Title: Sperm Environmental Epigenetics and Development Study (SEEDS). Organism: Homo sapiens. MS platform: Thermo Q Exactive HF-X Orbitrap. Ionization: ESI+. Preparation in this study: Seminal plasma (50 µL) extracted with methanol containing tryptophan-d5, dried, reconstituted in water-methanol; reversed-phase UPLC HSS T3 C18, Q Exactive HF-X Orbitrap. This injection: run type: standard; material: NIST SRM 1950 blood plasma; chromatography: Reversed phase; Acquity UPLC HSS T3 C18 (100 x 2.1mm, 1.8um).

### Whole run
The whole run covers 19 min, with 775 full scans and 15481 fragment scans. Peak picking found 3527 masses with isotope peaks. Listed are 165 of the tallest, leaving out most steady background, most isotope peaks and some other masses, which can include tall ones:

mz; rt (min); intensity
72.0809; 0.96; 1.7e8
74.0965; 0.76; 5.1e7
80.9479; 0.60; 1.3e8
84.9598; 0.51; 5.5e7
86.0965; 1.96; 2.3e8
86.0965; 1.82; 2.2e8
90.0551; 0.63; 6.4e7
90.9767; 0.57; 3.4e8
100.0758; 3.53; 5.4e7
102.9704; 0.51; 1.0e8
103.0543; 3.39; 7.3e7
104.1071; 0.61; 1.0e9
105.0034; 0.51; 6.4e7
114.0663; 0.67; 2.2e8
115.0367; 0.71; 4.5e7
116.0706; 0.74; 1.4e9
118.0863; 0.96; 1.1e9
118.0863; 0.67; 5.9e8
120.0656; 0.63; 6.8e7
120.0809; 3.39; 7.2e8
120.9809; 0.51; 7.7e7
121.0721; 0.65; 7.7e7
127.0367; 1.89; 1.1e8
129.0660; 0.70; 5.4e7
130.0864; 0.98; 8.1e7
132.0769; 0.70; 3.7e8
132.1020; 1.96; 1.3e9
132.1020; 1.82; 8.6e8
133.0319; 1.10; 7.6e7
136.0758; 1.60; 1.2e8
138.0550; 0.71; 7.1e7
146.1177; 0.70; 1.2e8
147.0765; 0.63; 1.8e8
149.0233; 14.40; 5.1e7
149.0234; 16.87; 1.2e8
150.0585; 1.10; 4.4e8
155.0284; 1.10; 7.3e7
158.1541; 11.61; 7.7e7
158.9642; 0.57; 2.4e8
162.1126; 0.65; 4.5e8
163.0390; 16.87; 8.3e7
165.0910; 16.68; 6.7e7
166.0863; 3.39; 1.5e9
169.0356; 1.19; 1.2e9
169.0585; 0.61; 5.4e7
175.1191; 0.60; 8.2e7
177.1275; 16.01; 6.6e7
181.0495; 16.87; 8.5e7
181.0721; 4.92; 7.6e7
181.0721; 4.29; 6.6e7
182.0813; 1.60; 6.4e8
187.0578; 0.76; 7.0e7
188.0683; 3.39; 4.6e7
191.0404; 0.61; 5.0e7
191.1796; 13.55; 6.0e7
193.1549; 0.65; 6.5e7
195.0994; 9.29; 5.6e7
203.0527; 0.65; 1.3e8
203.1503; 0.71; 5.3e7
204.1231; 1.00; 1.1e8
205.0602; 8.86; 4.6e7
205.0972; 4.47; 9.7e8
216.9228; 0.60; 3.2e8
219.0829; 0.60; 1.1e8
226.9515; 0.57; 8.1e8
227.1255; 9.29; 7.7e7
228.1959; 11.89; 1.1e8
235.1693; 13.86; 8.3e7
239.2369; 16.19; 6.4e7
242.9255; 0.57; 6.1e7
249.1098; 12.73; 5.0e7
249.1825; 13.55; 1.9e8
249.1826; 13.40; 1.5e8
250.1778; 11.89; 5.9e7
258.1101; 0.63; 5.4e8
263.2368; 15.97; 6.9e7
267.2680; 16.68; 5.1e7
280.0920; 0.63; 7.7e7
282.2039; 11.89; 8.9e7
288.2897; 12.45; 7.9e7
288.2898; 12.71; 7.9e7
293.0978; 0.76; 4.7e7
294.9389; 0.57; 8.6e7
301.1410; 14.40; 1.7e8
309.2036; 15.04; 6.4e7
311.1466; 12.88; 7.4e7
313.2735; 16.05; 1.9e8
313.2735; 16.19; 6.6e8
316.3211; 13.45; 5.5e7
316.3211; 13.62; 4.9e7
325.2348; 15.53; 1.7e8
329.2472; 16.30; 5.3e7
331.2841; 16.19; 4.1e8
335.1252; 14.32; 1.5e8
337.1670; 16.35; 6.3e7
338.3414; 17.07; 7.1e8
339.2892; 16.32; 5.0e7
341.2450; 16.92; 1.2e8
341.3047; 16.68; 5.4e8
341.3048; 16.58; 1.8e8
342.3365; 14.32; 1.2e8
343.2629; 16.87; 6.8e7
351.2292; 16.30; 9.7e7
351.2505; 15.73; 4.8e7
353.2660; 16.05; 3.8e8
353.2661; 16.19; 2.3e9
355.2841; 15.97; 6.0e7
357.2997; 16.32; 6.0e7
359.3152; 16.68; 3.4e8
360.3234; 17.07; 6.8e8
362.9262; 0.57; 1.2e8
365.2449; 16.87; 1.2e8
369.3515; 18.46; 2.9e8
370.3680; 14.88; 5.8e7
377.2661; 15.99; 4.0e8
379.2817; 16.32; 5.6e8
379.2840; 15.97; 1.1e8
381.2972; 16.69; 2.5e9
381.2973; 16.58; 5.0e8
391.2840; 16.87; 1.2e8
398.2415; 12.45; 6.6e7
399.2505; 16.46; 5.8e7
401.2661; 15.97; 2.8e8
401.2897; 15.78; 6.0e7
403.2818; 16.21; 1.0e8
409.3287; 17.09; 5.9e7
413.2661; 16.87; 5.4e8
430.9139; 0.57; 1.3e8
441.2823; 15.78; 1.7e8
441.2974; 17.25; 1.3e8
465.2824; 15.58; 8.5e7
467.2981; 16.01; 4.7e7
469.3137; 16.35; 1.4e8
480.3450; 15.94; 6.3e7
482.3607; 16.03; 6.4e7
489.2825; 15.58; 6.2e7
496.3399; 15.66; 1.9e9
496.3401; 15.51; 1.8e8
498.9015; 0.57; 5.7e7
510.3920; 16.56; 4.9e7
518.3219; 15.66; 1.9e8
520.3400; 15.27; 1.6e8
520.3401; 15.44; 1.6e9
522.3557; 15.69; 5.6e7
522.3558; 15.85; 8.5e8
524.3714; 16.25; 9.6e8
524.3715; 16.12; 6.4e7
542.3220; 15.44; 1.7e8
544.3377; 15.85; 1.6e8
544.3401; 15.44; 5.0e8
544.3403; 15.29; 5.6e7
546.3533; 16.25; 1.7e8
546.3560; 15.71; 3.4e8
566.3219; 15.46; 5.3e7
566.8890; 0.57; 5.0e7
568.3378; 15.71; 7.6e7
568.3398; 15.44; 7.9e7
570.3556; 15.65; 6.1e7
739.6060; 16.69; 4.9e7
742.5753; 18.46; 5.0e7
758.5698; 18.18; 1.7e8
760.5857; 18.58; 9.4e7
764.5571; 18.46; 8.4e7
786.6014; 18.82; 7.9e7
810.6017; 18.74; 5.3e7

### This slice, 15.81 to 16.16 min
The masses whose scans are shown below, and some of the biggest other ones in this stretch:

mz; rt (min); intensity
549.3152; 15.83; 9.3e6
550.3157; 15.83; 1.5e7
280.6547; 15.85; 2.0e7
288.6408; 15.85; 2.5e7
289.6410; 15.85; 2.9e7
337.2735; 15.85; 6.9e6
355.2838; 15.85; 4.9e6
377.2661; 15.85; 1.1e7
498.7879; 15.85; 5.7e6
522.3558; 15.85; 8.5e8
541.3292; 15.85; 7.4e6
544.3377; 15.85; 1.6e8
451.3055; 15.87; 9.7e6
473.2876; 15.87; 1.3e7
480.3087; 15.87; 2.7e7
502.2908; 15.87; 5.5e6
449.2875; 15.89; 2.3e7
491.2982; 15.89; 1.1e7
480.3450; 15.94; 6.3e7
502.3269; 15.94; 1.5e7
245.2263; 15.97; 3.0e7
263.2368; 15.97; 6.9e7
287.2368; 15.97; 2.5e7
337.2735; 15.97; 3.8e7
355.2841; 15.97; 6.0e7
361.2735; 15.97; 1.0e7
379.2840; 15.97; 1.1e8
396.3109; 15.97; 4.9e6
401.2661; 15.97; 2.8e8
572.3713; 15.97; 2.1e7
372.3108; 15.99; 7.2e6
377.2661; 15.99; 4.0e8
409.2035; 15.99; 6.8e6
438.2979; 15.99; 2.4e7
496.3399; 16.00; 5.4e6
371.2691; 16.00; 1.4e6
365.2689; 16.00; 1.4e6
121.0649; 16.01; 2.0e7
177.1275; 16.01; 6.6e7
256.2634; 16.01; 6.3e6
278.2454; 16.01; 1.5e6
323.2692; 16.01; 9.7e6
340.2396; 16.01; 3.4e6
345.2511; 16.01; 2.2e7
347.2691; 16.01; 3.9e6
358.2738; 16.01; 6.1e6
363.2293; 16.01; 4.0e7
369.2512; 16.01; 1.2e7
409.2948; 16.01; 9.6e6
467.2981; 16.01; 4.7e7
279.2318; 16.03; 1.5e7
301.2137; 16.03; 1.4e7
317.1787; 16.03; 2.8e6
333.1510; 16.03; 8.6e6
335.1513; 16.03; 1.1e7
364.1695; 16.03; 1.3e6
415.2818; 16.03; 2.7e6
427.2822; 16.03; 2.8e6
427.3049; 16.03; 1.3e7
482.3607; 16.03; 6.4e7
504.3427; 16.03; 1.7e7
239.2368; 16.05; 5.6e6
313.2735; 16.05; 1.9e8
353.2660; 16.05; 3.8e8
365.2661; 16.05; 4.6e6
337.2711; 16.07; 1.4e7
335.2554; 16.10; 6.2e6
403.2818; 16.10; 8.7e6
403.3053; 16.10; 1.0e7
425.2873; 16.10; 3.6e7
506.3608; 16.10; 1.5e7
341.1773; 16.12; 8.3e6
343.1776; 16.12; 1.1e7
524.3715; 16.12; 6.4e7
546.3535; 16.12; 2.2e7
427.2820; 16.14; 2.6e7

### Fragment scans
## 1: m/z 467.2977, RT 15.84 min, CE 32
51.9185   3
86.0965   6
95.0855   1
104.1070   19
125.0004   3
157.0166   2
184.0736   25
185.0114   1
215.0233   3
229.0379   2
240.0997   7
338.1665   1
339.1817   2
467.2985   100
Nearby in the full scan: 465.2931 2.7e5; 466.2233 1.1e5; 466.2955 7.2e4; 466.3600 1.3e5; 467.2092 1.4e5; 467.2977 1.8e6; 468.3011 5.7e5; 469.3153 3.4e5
Low-mass fragments fit 104.1070 C5H14NO+, 95.0855 C7H11+, 86.0965 C5H12N+. Commonly read as 104.1070 (choline), though other structures fit.

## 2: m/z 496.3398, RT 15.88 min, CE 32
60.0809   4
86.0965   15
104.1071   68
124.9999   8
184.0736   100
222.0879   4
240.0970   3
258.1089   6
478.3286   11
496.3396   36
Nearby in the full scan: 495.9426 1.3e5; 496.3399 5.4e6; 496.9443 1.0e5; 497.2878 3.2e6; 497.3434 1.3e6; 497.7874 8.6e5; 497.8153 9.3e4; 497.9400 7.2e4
Fragments are those of a lysophosphatidylcholine. Mass fits LPC 16:0, C24H50NO7P, as [M+H]+.
Peaks:
60.0809 = C3H10N+
86.0965 = C5H12N+
104.1071 = C5H14NO+
124.9999 = C2H6O4P+
184.0736 = C5H15NO4P+
478.3286 = C24H49NO6P+
496.3396 = precursor

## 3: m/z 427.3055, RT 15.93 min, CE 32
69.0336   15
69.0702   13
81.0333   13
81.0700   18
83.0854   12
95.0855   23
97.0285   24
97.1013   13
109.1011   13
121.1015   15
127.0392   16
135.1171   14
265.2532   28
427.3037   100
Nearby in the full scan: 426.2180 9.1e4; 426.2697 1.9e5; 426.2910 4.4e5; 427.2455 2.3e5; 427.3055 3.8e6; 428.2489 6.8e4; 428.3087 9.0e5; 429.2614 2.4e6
Best ion formula, uncertain: C24H43O6+. (p = 0.53).
Peaks:
69.0336 = C4H5O+
69.0702 = C5H9+
81.0333 = C5H5O+
81.0700 = C6H9+
83.0854 = C6H11+
95.0855 = C7H11+
97.0285 = C5H5O2+
97.1013 = C7H13+
109.1011 = C8H13+
121.1015 = C9H13+
127.0392 = C6H7O3+
135.1171 = C10H15+
265.2532 = C18H33O+
427.3037 = precursor

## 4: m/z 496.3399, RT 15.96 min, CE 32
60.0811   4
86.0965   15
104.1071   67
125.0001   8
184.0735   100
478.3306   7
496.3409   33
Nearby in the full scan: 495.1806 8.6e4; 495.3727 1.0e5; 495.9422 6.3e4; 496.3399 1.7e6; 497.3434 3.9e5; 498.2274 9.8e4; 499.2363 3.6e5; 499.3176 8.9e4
Lipid: LPC 16:0 (C24H50NO7P, [M+H]+).
Peaks:
86.0965 = C5H12N+
104.1071 = C5H14NO+
125.0001 = C2H6O4P+
184.0735 = C5H15NO4P+
478.3306 = C24H49NO6P+
496.3409 = precursor

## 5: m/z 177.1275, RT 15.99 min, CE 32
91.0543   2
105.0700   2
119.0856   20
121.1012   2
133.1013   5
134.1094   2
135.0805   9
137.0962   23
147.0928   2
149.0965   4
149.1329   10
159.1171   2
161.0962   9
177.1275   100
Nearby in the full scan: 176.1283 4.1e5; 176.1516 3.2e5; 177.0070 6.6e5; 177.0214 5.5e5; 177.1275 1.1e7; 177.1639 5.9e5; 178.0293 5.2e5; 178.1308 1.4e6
The ion is C12H17O+. (p = 0.98).
Peaks:
91.0543 = C7H7+
105.0700 = C8H9+
119.0856 = C9H11+
121.1012 = C9H13+
133.1013 = C10H13+
135.0805 = C9H11O+
137.0962 = C9H13O+
149.0965 = C10H13O+
149.1329 = C11H17+
159.1171 = C12H15+
161.0962 = C11H13O+
177.1275 = precursor

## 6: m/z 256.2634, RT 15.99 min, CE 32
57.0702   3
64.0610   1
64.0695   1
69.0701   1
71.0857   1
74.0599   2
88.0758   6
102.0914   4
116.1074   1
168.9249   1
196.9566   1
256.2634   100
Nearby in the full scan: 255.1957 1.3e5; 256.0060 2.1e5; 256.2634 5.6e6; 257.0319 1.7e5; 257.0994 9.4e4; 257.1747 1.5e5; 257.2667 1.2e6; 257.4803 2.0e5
[M+H]+ of C16H33NO; probably Palmitamide, CCCCCCCCCCCCCCCC(N)=O or a near isomer. (p = 0.86). Likely class: Fatty Acyls.
Peaks:
57.0702 = C4H9+
69.0701 = C5H9+
71.0857 = C5H11+
74.0599 = C3H8NO+
88.0758 = C4H10NO+
102.0914 = C5H12NO+
116.1074 = C6H14NO+
256.2634 = precursor

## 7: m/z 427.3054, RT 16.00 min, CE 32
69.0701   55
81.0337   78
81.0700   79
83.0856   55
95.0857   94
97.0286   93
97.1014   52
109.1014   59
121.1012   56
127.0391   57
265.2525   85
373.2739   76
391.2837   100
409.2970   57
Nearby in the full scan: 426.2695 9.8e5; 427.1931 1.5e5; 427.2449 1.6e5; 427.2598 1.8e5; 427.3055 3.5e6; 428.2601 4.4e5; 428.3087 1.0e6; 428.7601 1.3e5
The ion is C24H43O6+. A better scan would help confirm this. (p = 0.97).
Peaks:
69.0701 = C5H9+
81.0337 = C5H5O+
81.0700 = C6H9+
83.0856 = C6H11+
95.0857 = C7H11+
97.0286 = C5H5O2+
97.1014 = C7H13+
109.1014 = C8H13+
121.1012 = C9H13+
127.0391 = C6H7O3+
265.2525 = C18H33O+
373.2739 = C24H37O3+
391.2837 = C24H39O4+

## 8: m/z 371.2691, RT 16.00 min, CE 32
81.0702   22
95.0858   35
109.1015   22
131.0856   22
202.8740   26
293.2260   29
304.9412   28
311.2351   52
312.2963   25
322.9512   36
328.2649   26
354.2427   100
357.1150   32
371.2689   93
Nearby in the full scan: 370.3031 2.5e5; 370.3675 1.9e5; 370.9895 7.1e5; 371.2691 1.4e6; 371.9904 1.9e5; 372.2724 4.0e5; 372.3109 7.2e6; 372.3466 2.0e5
Best ion formula, uncertain: C23H35N2O2+. (p = 0.79).
Peaks:
81.0702 = C6H9+
95.0858 = C7H11+
109.1015 = C8H13+
131.0856 = C10H11+
293.2260 = C22H29+
328.2649 = C22H34NO+
354.2427 = C23H32NO2+
371.2689 = precursor

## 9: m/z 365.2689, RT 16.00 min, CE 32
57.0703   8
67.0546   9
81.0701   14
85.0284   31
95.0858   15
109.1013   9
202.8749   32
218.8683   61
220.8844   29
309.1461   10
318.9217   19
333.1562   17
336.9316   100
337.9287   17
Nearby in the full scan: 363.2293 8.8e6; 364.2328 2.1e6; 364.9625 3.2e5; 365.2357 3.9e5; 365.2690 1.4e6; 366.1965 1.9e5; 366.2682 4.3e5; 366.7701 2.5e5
Best ion formula, uncertain: C22H37O4+. Another ion of the same compound would help confirm this.

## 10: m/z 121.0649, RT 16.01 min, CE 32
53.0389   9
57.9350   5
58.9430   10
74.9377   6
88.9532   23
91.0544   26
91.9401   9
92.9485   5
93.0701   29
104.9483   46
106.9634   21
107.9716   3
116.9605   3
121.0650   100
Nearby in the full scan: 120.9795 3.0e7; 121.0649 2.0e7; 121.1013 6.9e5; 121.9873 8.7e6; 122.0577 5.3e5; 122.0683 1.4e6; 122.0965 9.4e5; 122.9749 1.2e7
Best ion formula, uncertain: C8H9O+. The spectrum may be mixed.

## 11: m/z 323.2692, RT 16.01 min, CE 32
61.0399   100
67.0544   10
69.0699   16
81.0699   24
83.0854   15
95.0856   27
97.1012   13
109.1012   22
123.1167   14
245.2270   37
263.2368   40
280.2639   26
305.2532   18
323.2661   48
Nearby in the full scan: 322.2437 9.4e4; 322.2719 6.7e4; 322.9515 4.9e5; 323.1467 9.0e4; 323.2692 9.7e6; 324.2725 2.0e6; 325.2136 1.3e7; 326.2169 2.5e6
Ion C19H35N2O2+; neutral C19H34N2O2, RDBE 4; structure open.
Peaks:
67.0544 = C5H7+
69.0699 = C5H9+
81.0699 = C6H9+
83.0854 = C6H11+
95.0856 = C7H11+
97.1012 = C7H13+
109.1012 = C8H13+
123.1167 = C9H15+
245.2270 = C18H29+
263.2368 = C18H31O+
280.2639 = C18H34NO+
323.2661 = precursor

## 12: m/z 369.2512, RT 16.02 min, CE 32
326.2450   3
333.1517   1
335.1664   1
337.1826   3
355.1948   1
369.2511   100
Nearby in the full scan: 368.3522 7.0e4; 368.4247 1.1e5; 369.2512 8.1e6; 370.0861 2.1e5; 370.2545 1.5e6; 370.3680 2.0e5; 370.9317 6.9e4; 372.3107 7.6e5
Best ion formula, uncertain: C21H34N2NaO2+. Another ion of the same compound would help confirm this.

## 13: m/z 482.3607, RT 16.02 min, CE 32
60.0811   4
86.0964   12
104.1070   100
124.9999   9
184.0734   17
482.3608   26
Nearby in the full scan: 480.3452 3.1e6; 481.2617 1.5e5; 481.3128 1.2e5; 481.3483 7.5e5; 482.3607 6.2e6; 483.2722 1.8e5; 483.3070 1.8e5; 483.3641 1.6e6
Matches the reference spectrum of LPC O-16:0: C24H52NO6P, ion [M+H]+. Compound class: ether lysophosphatidylcholine.
Peaks:
60.0811 = C3H10N+
86.0964 = C5H12N+
104.1070 = C5H14NO+
124.9999 = C2H6O4P+
184.0734 = C5H15NO4P+
482.3608 = precursor

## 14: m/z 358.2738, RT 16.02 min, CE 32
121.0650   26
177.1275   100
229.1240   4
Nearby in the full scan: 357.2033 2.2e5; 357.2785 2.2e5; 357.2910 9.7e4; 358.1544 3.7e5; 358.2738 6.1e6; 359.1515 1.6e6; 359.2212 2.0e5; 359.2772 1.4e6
[M+NH4]+ of C23H32O2, probably 2,2`-Methylenebis(6-tert-butyl-p-cresol), Cc1cc(Cc2cc(C)cc(C(C)(C)C)c2O)c(O)c(C(C)(C)C)c1. (p = 0.75). Likely class: Benzene and substituted derivatives.
Peaks:
121.0650 = C8H9O+
177.1275 = C12H17O+ from *Cc1cc(C)cc(C(C)(C)C)c1O
Chance of each structure for C23H32O2 [M+NH4]+:
75% 2,2`-Methylenebis(6-tert-butyl-p-cresol), Cc1cc(Cc2cc(C)cc(C(C)(C)C)c2O)c(O)c(C(C)(C)C)c1
25% something else

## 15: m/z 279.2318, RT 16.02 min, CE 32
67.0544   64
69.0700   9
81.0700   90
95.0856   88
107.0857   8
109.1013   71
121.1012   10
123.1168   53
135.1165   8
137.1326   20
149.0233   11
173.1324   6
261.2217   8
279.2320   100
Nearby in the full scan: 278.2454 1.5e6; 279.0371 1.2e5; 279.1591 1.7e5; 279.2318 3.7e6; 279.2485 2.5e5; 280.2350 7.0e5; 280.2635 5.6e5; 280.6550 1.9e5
The ion is C18H31O2+. (p = 1.00). Likely class: Fatty Acyls. Possibly formed in the source.
Peaks:
67.0544 = C5H7+
69.0700 = C5H9+
81.0700 = C6H9+
95.0856 = C7H11+
107.0857 = C8H11+
109.1013 = C8H13+
121.1012 = C9H13+
123.1168 = C9H15+
135.1165 = C10H15+
137.1326 = C10H17+
261.2217 = C18H29O+
279.2320 = precursor

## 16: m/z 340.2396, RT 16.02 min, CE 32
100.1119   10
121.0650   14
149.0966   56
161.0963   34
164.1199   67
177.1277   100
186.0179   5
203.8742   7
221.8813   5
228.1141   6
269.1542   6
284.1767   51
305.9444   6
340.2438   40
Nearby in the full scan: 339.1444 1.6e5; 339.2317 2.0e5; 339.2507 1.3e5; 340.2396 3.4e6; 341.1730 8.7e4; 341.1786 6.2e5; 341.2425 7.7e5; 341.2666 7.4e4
Candidate ion formulas, none certain: C21H30N3O+, score 0.09. Mass differences fit C4H8 to 284.1767. Low-mass fragments fit 149.0966 C10H13O+, 121.0650 C8H9O+, 100.1119 C6H14N+.

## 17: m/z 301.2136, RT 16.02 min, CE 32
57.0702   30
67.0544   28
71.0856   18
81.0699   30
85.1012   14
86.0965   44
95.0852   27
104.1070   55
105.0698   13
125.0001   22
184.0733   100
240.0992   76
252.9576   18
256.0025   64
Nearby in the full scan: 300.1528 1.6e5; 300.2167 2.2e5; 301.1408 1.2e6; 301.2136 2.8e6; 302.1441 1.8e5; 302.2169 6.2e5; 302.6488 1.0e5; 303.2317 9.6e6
Low-mass fragments fit 105.0698 C8H9+, 104.1070 C5H14NO+, 95.0852 C7H11+, 86.0965 C5H12N+, 85.1012 C6H13+, 81.0699 C6H9+, 71.0856 C5H11+, 67.0544 C5H7+, 57.0702 C4H9+. Commonly read as 104.1070 (choline), though other structures fit.

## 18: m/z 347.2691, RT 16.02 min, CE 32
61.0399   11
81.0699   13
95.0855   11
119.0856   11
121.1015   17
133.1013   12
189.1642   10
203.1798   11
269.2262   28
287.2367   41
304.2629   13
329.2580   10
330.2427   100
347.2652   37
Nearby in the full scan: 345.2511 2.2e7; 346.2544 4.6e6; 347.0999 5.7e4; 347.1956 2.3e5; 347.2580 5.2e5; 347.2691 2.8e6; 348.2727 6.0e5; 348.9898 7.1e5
Ion C21H35N2O2+, likely [M+H]+ of C21H34N2O2; structure open. (p = 0.87).
Peaks:
81.0699 = C6H9+
95.0855 = C7H11+
119.0856 = C9H11+
121.1015 = C9H13+
133.1013 = C10H13+
189.1642 = C14H21+
203.1798 = C15H23+
269.2262 = C20H29+
287.2367 = C20H31O+
304.2629 = C20H34NO+
329.2580 = C21H33N2O+
330.2427 = C21H32NO2+
Chance of each structure for C21H34N2O2 [M+H]+:
19% CCCCCC=CCC=CCC=CCC=CCCCC(=O)NC(N)=O (in silico)
81% something else

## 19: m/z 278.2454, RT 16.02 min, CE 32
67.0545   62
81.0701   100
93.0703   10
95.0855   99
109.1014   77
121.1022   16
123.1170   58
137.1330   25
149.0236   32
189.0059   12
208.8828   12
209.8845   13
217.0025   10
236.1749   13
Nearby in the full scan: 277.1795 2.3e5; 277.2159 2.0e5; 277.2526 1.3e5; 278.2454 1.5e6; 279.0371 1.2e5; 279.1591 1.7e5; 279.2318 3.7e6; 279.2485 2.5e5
Appears at about the same time as scan 6, and the two masses fit one molecule, C16H33NO, as [M+H]+ there and [M+Na]+ here. [M+Na]+ of C16H33NO; probably Palmitamide, CCCCCCCCCCCCCCCC(N)=O or a near isomer. (p = 0.82). Likely class: Fatty Acyls. Another ion of the same compound would help confirm this.
Peaks:
67.0545 = C5H7+
81.0701 = C6H9+
93.0703 = C7H9+
95.0855 = C7H11+
109.1014 = C8H13+
121.1022 = C9H13+
123.1170 = C9H15+
137.1330 = C10H17+

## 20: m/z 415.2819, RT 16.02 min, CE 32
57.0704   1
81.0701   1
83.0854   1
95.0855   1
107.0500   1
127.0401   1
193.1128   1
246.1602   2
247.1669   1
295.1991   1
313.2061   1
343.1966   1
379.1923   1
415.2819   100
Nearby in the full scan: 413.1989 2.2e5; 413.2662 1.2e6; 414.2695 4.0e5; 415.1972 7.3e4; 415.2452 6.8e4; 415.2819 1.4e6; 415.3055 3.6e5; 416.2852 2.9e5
Ion C24H40NaO4+, likely [M+Na]+ of C24H40O4; structure open. (p = 0.91).
Peaks:
57.0704 = C4H9+
81.0701 = C6H9+
83.0854 = C6H11+
95.0855 = C7H11+
107.0500 = C7H7O+
127.0401 = C6H7O3+
247.1669 = C14H24NaO2+
415.2819 = precursor
Chance of each structure for C24H40O4 [M+Na]+:
33% 4-hydroxy-6-(2-oxononadecyl)pyran-2-one, CCCCCCCCCCCCCCCCCC(=O)Cc1cc(O)cc(=O)o1
10% 3,6-dihydroxy-2-[(Z)-octadec-10-enoyl]cyclohex-2-en-1-one, CCCCCCCC=CCCCCCCCCC(=O)C1=C(O)CCC(O)C1=O
57% something else

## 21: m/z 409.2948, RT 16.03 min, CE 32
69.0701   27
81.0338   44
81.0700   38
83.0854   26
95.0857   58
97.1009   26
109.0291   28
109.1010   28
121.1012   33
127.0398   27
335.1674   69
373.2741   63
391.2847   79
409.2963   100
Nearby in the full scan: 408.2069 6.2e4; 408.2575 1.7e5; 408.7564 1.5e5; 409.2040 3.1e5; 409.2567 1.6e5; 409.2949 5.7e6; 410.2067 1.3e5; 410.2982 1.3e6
The ion is C24H41O5+. (p = 1.00).
Peaks:
69.0701 = C5H9+
81.0338 = C5H5O+
81.0700 = C6H9+
83.0854 = C6H11+
95.0857 = C7H11+
97.1009 = C7H13+
109.0291 = C6H5O2+
109.1010 = C8H13+
121.1012 = C9H13+
127.0398 = C6H7O3+
373.2741 = C24H37O3+
391.2847 = C24H39O4+
409.2963 = precursor

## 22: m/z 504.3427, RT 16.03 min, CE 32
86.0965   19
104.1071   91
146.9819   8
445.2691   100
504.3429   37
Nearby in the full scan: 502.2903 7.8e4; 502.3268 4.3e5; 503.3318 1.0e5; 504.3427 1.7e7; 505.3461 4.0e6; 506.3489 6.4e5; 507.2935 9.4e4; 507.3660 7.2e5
Comes out with scan 13, and together they fit one molecule, C24H52NO6P, as [M+H]+ there and [M+Na]+ here. Tentatively the lipid LPC O-16:0 (C24H52NO6P, [M+Na]+). (p = 0.64).
Peaks:
86.0965 = C5H12N+
104.1071 = C5H14NO+
146.9819 = C2H5NaO4P+
445.2691 = C21H43NaO6P+
504.3429 = precursor

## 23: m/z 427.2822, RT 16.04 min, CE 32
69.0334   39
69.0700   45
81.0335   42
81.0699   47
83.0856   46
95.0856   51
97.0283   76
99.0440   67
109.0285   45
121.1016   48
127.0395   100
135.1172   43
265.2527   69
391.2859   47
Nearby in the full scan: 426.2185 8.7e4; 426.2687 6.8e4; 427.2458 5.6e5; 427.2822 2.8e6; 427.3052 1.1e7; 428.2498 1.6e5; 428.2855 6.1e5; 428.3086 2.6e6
Candidate ion formulas, none certain: C25H40NaO4+, score 0.20. Low-mass fragments fit 135.1172 C10H15+, 127.0395 C6H7O3+, 121.1016 C9H13+, 109.0285 C6H5O2+, 99.0440 C5H7O2+, 97.0283 C5H5O2+, 95.0856 C7H11+, 83.0856 C6H11+, 81.0699 C6H9+, 81.0335 C5H5O+, 69.0700 C5H9+, 69.0334 C4H5O+. The spectrum may be mixed.

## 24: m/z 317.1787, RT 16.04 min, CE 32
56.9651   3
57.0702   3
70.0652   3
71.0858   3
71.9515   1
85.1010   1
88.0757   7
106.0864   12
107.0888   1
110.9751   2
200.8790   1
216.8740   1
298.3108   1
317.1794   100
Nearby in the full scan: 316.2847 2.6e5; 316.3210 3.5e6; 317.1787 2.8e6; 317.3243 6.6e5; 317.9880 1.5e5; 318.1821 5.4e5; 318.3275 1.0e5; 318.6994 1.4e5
Low-mass fragments fit 106.0864 C4H12NO2+, 88.0757 C4H10NO+, 85.1010 C6H13+, 71.0858 C5H11+, 70.0652 C4H8N+, 57.0702 C4H9+. Commonly read as 70.0652 (proline immonium), though other structures fit.

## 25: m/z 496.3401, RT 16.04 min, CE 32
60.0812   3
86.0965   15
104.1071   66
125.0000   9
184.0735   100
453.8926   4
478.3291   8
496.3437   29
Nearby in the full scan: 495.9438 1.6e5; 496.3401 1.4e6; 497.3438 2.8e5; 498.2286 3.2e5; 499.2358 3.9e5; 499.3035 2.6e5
LPC 16:0, C24H50NO7P, [M+H]+; lysophosphatidylcholine by its class-specific fragments. The spectrum gives chain length, not branching or attachment site.
Peaks:
86.0965 = C5H12N+
104.1071 = C5H14NO+
125.0000 = C2H6O4P+
184.0735 = C5H15NO4P+
478.3291 = C24H49NO6P+
496.3437 = precursor

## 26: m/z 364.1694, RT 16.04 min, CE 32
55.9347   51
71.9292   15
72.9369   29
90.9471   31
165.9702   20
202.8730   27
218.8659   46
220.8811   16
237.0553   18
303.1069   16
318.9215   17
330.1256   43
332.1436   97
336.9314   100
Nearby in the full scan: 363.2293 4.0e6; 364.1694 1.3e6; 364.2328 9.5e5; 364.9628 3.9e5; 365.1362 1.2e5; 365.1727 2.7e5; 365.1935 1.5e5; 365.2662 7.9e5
Likely iron adduct ion: FeC16H35NO2Cl+. (p = 0.62)

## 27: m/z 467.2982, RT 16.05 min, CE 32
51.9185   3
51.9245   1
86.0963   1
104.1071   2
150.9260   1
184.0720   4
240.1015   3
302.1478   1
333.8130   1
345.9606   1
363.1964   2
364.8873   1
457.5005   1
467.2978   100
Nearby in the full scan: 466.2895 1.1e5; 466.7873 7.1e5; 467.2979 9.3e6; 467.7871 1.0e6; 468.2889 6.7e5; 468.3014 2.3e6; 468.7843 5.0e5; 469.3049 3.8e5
Low-mass fragments fit 104.1071 C5H14NO+, 86.0963 C5H12N+. Commonly read as 104.1071 (choline), though other structures fit.

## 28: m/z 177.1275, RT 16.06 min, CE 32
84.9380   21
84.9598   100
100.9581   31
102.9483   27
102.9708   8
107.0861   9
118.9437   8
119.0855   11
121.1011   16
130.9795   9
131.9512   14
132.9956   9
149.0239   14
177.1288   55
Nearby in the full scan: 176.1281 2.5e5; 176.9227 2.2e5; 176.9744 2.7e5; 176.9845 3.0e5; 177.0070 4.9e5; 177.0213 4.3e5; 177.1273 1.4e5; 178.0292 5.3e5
Best ion formula, uncertain: C12H17O+. Possibly formed in the source. Much of the strong signal is not assigned to this ion. The spectrum may be mixed.

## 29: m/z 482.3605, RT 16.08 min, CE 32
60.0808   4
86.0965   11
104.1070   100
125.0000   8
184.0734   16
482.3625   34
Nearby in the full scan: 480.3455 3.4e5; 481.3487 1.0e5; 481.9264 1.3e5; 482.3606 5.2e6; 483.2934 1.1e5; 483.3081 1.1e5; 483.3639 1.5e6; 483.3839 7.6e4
LPC O-16:0, C24H52NO6P, [M+H]+ (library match). The spectrum gives chain length, not branching or attachment site. (ether lysophosphatidylcholine).
Peaks:
60.0808 = C3H10N+
86.0965 = C5H12N+
104.1070 = C5H14NO+
125.0000 = C2H6O4P+
184.0734 = C5H15NO4P+
482.3625 = precursor

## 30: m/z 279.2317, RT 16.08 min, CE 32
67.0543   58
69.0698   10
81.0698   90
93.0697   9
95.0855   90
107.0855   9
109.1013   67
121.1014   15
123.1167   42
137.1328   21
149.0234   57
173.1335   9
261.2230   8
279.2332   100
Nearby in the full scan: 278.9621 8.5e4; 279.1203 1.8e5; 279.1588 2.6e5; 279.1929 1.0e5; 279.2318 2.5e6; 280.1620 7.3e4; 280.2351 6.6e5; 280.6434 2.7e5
The ion is C18H31O2+. (p = 1.00). Likely class: Fatty Acyls. Possibly formed in the source.
Peaks:
67.0543 = C5H7+
69.0698 = C5H9+
81.0698 = C6H9+
93.0697 = C7H9+
95.0855 = C7H11+
107.0855 = C8H11+
109.1013 = C8H13+
121.1014 = C9H13+
123.1167 = C9H15+
137.1328 = C10H17+
279.2332 = precursor

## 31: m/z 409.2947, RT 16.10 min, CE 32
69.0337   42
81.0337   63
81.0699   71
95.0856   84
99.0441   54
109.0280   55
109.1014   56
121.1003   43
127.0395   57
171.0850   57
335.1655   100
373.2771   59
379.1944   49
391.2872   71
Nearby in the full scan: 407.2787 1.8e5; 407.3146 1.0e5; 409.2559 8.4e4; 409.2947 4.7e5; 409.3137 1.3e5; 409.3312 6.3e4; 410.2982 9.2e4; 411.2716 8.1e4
Low-mass fragments fit 127.0395 C6H7O3+, 109.1014 C8H13+, 99.0441 C5H7O2+, 95.0856 C7H11+, 81.0699 C6H9+, 81.0337 C5H5O+, 69.0337 C4H5O+.

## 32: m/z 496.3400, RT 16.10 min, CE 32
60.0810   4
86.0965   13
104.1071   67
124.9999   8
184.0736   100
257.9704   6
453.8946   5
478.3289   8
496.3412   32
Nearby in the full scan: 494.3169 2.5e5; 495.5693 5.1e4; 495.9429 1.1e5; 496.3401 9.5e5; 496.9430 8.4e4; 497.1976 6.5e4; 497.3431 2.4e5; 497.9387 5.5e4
[M+H]+ of LPC 16:0, C24H50NO7P (rule-based lipid annotation). The spectrum gives chain length, not branching or attachment site.
Peaks:
86.0965 = C5H12N+
104.1071 = C5H14NO+
124.9999 = C2H6O4P+
184.0736 = C5H15NO4P+
478.3289 = C24H49NO6P+
496.3412 = precursor

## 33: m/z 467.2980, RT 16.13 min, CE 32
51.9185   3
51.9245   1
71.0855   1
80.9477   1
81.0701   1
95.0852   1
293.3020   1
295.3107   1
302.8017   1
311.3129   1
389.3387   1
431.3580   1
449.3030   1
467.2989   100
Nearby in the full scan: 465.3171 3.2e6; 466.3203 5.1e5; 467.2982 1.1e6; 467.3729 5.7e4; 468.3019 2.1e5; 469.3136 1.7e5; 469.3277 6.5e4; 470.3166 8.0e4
Low-mass fragments fit 95.0852 C7H11+, 81.0701 C6H9+, 71.0855 C5H11+.

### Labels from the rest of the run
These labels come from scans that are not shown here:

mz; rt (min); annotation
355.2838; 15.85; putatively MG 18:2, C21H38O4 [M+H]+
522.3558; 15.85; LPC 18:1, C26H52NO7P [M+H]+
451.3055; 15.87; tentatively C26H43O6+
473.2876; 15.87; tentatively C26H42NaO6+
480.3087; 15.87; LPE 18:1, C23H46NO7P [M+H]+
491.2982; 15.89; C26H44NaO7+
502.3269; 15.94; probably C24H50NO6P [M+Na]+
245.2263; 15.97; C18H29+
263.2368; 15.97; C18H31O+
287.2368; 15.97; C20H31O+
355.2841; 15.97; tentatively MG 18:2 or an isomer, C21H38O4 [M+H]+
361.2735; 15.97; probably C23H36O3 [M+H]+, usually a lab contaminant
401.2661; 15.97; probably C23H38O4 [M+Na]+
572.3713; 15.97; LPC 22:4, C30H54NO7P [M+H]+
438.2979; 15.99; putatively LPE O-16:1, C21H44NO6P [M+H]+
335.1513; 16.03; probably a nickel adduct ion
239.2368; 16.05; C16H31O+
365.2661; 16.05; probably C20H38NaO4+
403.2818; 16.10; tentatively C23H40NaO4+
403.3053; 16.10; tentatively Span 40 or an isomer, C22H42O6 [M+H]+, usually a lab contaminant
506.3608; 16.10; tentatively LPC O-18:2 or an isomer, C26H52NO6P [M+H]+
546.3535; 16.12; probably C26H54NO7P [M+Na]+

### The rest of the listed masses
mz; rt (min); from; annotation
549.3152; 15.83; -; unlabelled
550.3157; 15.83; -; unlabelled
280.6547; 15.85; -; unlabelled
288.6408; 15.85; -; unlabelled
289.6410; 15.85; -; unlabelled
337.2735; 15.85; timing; probably [M+H-H2O]+ of the molecule that gives 355.2838 (putatively MG 18:2)
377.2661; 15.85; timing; probably [M+Na]+ of the molecule that gives 355.2838 (putatively MG 18:2)
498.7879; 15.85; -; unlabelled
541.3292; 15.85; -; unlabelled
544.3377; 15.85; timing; probably [M+Na]+ of the molecule that gives 522.3558 (LPC 18:1)
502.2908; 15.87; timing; probably [M+Na]+ of the molecule that gives 480.3087 (LPE 18:1)
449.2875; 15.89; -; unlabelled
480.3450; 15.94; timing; probably [M+H]+ of the molecule that gives 502.3269 (C24H50NO6P)
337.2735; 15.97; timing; probably [M+H-H2O]+ of the molecule that gives 355.2841 (tentatively MG 18:2 or an isomer)
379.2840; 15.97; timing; probably [M+H]+ of the molecule that gives 401.2661 (C23H38O4)
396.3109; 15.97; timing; probably [M+NH4]+ of the molecule that gives 401.2661 (C23H38O4)
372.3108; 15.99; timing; probably [M+NH4]+ of the molecule that gives 355.2841 (tentatively MG 18:2 or an isomer)
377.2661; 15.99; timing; probably [M+Na]+ of the molecule that gives 355.2841 (tentatively MG 18:2 or an isomer)
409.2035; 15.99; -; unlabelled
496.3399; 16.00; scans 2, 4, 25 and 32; LPC 16:0, C24H50NO7P [M+H]+
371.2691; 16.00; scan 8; tentatively C23H35N2O2+
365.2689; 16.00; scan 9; tentatively C22H37O4+
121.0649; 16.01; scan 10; tentatively C8H9O+ (the spectrum may be mixed)
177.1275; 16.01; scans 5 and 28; C12H17O+
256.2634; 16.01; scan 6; likely Palmitamide or an isomer, C16H33NO [M+H]+, usually a lab contaminant
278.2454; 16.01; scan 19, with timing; probably [M+Na]+ of the molecule that gives 256.2634 (likely Palmitamide or an isomer), usually a lab contaminant
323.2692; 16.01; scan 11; C19H35N2O2+
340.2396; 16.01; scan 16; unlabelled
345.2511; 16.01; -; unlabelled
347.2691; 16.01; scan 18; probably C21H34N2O2 [M+H]+
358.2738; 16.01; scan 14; likely 2,2`-Methylenebis(6-tert-butyl-p-cresol), C23H32O2 [M+NH4]+, usually a lab contaminant
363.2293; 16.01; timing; probably [M+Na]+ of the molecule that gives 358.2738 (likely 2,2`-Methylenebis(6-tert-butyl-p-cresol)), usually a lab contaminant
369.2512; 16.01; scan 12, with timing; probably [M+Na]+ of the molecule that gives 347.2691 (C21H34N2O2)
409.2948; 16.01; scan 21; C24H41O5+
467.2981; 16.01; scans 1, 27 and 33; unlabelled
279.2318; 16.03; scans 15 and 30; C18H31O2+
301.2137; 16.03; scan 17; unlabelled
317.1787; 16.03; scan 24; unlabelled
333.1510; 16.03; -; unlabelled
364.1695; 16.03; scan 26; probably an iron adduct ion
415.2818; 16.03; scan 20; probably C24H40O4 [M+Na]+
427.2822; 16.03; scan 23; unlabelled
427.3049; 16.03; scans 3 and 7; tentatively C24H43O6+
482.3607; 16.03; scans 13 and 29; putatively LPC O-16:0, C24H52NO6P [M+H]+
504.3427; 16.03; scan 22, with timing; probably [M+Na]+ of the molecule that gives 482.3607 (putatively LPC O-16:0)
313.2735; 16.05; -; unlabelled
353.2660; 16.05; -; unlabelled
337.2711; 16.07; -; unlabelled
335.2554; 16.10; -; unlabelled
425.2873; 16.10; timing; probably [M+Na]+ of the molecule that gives 403.3053 (tentatively Span 40 or an isomer), usually a lab contaminant
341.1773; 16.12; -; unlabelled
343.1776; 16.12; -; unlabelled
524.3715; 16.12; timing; probably [M+H]+ of the molecule that gives 546.3535 (C26H54NO7P)
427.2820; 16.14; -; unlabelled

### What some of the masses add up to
- At 15.85 min, 2 masses probably come from one molecule, LPC 18:1 (C26H52NO7P): 522.3558 [M+H]+ and 544.3377 [M+Na]+.
- At 15.85 min, 3 masses probably come from one molecule, putatively MG 18:2 (C21H38O4): 355.2838 [M+H]+, 377.2661 [M+Na]+ and 337.2735 [M+H-H2O]+.
- At 15.87 min, 2 masses probably come from one molecule, LPE 18:1 (C23H46NO7P): 480.3087 [M+H]+ and 502.2908 [M+Na]+.
- At 15.94 min, 2 masses probably come from one molecule, C24H50NO6P: 502.3269 [M+Na]+ and 480.3450 [M+H]+.
- At 15.97 min, 4 masses probably come from one molecule, tentatively MG 18:2 or an isomer (C21H38O4): 355.2841 [M+H]+, 377.2661 [M+Na]+, 372.3108 [M+NH4]+ and 337.2735 [M+H-H2O]+.
- At 15.97 min, 3 masses probably come from one molecule, C23H38O4: 401.2661 [M+Na]+, 379.2840 [M+H]+ and 396.3109 [M+NH4]+.
- At 16.01 min, 2 masses probably come from one molecule, likely Palmitamide or an isomer (C16H33NO), usually a lab contaminant: 256.2634 [M+H]+ and 278.2454 [M+Na]+.
- At 16.01 min, 2 masses probably come from one molecule, likely 2,2`-Methylenebis(6-tert-butyl-p-cresol) (C23H32O2), usually a lab contaminant: 358.2738 [M+NH4]+ and 363.2293 [M+Na]+.
- At 16.01 min, 2 masses probably come from one molecule, C21H34N2O2: 347.2691 [M+H]+ and 369.2512 [M+Na]+.
- At 16.03 min, 2 masses probably come from one molecule, putatively LPC O-16:0 (C24H52NO6P): 482.3607 [M+H]+ and 504.3427 [M+Na]+.
- At 16.10 min, 2 masses probably come from one molecule, tentatively Span 40 or an isomer (C22H42O6), usually a lab contaminant: 403.3053 [M+H]+ and 425.2873 [M+Na]+.
- At 16.12 min, 2 masses probably come from one molecule, C26H54NO7P: 546.3535 [M+Na]+ and 524.3715 [M+H]+.